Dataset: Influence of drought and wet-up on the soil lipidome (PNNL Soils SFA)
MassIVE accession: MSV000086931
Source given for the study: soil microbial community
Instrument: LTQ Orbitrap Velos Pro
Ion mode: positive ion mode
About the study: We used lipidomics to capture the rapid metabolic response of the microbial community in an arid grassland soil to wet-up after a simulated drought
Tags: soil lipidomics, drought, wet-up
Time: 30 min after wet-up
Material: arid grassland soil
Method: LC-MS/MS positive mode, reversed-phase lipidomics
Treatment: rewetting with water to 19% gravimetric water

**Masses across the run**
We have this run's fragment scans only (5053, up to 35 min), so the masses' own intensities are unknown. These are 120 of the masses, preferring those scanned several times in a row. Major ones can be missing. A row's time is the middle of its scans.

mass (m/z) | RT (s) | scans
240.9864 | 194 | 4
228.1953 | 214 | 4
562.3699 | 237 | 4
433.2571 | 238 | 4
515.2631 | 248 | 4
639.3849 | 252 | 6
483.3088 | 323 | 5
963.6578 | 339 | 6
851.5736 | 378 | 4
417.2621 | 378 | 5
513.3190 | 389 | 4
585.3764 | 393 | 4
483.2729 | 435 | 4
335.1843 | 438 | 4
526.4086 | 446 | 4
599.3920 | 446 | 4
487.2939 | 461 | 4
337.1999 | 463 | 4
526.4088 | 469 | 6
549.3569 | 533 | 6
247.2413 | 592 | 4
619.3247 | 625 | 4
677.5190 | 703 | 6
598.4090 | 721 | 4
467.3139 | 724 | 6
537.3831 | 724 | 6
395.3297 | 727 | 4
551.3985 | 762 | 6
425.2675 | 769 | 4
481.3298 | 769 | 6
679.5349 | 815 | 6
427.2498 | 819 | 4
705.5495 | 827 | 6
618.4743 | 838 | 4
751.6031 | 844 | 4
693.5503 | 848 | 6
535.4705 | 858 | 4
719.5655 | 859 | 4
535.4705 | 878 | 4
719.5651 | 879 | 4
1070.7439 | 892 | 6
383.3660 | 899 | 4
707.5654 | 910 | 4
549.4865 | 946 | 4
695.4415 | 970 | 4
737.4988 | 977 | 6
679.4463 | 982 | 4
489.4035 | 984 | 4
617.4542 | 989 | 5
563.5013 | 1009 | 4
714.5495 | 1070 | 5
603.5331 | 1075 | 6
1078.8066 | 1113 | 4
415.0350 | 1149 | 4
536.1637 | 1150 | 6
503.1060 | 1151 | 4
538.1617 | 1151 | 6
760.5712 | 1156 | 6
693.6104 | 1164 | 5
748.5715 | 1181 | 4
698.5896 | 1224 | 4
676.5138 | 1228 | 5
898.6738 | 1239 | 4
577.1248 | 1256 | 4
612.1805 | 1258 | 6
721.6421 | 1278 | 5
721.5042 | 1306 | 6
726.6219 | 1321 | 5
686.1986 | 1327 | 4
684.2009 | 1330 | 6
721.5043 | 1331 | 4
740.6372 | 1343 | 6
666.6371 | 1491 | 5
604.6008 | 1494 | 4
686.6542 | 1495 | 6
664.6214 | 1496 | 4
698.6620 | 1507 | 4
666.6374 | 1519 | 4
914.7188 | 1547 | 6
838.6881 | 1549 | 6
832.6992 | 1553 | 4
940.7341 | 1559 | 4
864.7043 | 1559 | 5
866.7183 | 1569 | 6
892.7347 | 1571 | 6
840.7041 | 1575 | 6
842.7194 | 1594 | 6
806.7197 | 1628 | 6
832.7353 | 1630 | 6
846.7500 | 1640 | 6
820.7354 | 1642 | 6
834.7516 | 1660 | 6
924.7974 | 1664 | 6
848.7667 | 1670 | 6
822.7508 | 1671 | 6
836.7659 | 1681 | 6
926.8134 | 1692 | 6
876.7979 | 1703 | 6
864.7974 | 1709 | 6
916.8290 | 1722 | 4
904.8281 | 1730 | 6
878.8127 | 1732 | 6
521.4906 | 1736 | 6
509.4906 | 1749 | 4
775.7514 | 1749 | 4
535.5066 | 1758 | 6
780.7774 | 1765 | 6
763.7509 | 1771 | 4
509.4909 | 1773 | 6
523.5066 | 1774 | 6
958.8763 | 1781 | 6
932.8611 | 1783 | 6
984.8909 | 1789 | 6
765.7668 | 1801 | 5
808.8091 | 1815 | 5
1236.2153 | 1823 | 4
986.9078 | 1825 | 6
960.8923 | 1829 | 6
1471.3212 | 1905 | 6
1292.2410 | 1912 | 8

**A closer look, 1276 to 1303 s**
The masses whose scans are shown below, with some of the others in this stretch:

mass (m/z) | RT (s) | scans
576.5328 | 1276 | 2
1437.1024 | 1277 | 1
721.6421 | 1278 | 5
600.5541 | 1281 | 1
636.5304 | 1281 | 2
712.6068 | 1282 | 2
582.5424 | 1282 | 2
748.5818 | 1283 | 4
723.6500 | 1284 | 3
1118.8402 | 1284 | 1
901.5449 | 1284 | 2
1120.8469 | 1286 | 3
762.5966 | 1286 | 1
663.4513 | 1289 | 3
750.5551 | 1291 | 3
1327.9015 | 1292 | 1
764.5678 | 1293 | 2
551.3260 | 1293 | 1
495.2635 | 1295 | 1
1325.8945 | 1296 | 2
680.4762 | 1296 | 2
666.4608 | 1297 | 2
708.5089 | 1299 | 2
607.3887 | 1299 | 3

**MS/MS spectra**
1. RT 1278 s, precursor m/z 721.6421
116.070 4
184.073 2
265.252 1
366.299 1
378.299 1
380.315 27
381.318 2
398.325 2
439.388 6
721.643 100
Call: Low-mass fragments fit 116.070 C5H10NO2+. Ranked ion formulas (unconfirmed): C44H85N2O5+, score 0.74.

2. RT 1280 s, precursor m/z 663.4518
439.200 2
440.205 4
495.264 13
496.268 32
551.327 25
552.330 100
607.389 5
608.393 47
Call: Ion C42H64O4P+, likely [M+H]+ of C42H63O4P; structure open. Some main peaks are unassigned, so the spectrum may be mixed.

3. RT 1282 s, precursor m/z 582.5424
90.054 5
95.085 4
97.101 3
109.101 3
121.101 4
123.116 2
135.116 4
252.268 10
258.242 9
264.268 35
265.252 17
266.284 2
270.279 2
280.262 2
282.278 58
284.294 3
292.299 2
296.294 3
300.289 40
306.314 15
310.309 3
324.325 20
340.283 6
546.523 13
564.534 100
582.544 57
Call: Composition C36H72NO4+; not identified further. (p = 1.00) Class: Sphingolipids.

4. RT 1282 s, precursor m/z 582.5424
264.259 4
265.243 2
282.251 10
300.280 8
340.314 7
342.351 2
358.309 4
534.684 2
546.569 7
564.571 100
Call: Best ion formula, uncertain: C36H72NO4+. This scan alone may not settle the call. Some main peaks are unassigned, so the spectrum may be mixed.

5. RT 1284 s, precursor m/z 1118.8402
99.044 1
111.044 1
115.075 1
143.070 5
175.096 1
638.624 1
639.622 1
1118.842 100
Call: Low-mass fragments fit 143.070 C7H11O3+, 115.075 C6H11O2+, 111.044 C6H7O2+, 99.044 C5H7O2+.

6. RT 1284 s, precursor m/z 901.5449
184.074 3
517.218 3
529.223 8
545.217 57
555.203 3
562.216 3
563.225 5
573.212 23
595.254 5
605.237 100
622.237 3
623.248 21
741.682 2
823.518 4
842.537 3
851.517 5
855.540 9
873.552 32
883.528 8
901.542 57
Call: Mass differences fit CO to 873.552. Best ion formula, uncertain: C55H73N4O7+. (p = 0.64).
Candidates for C55H72N4O7 [M+H]+, with the chance of each: 43% C=Cc1c(C)c2cc3nc(c4c5[nH]c(cc6nc(cc1[nH]2)C(C=O)=C6CC)c(C)c5C(=O)C4(O)C(=O)OC)C(CCC(=O)OCC=C(C)CCCC(C)CCCC(C)CCCC(C)C)C3C; 57% something else

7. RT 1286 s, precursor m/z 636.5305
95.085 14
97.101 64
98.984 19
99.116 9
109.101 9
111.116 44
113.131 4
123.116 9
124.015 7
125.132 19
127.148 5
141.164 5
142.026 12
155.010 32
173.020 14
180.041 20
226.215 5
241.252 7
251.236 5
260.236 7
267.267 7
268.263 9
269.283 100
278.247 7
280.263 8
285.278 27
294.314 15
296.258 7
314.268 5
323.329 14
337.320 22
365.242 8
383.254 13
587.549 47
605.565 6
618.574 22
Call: Probably PE O-30:0, C35H74NO6P, as [M+H]+. (p = 0.89)

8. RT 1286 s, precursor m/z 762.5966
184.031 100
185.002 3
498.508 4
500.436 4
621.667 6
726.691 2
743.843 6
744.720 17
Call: Tentatively the lipid PC 34:0 (C42H84NO8P, [M+H]+). This scan alone may not settle the call. (p = 0.67)

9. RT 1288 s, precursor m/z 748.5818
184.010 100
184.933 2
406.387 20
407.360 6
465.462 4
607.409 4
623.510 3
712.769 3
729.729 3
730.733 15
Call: Composition C41H83NO8P+; not identified further. This scan alone may not settle the call.

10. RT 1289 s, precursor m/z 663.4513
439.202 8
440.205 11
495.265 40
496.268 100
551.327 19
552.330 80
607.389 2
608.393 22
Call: Composition C42H64O4P+; not identified further. Some main peaks are unassigned, so the spectrum may be mixed.

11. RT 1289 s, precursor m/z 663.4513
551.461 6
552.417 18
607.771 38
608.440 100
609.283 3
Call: Composition C42H64O4P+; not identified further. This scan alone may not settle the call.

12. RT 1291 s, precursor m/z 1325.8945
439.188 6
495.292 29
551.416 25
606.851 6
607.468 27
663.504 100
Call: Best ion formula, uncertain: C84H127O8P2+. Another ion of the same compound would help confirm this. Some main peaks are unassigned, so the spectrum may be mixed.

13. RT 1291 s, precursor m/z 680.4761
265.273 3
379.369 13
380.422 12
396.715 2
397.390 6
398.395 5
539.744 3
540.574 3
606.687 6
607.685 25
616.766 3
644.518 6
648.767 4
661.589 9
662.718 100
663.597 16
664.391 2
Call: Best ion formula, uncertain: C42H67NO4P+. Another ion of the same compound would help confirm this. Some main peaks are unassigned, so the spectrum may be mixed.

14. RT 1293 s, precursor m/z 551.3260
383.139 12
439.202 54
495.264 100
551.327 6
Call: Mass differences fit C4H8 to 495.264. Ion C34H48O4P+, likely [M+H]+ of C34H47O4P; structure open. (p = 0.75).
Candidates for C34H47O4P [M+H]+, with the chance of each: 28% bis(2,4-ditert-butylphenyl) phenyl phosphate, CC(C)(C)c1ccc(OP(=O)(Oc2ccccc2)Oc2ccc(C(C)(C)C)cc2C(C)(C)C)c(C(C)(C)C)c1; 3% CC(C)(C)c1ccc(OP(=O)(Oc2ccc(C(C)(C)C)cc2)Oc2ccc(C(C)(C)C)cc2C(C)(C)C)cc1 (in silico); 69% something else

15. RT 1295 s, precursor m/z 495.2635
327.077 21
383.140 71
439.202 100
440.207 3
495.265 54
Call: Composition C30H40O4P+; not identified further. (p = 1.00) Class: Organic phosphoric acids and derivatives. May be an in-source fragment.

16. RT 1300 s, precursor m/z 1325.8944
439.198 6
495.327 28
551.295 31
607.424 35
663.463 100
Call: Best ion formula, uncertain: C84H127O8P2+. Another ion of the same compound would help confirm this. Some main peaks are unassigned, so the spectrum may be mixed.

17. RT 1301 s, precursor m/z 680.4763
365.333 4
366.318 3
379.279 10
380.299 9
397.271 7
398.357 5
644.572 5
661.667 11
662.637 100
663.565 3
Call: Best ion formula, uncertain: C42H67NO4P+. Another ion of the same compound would help confirm this. Some main peaks are unassigned, so the spectrum may be mixed.

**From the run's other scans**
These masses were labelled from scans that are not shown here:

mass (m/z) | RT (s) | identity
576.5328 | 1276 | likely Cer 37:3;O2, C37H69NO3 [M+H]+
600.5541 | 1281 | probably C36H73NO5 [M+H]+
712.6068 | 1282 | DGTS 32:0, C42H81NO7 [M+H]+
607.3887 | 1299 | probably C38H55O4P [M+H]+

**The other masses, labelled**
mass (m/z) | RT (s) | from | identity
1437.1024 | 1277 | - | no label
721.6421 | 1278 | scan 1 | no label
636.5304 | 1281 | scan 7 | likely PE O-30:0, C35H74NO6P [M+H]+
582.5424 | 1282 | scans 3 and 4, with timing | probably [M+H-H2O]+ of the molecule that gives 600.5541 (C36H73NO5)
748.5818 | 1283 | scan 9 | probably C41H83NO8P+
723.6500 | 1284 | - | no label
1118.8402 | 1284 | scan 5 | no label
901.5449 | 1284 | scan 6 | tentatively C55H73N4O7+
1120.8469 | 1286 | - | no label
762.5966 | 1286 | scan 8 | tentatively PC 34:0, C42H84NO8P [M+H]+
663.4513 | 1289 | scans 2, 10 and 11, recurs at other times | probably C42H63O4P [M+H]+ (the spectrum may be mixed) (perhaps background, or a peak's tail)
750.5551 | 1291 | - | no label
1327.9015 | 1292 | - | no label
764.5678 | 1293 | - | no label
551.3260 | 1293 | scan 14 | probably C34H47O4P [M+H]+
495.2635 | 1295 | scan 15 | C30H40O4P+
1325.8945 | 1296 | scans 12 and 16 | tentatively C84H127O8P2+ (the spectrum may be mixed)
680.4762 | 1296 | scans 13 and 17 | tentatively C42H67NO4P+ (the spectrum may be mixed)
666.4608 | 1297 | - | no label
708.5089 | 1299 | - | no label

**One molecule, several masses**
- At 1281 s, 2 masses probably come from one molecule, C36H73NO5: 600.5541 [M+H]+ and 582.5424 [M+H-H2O]+.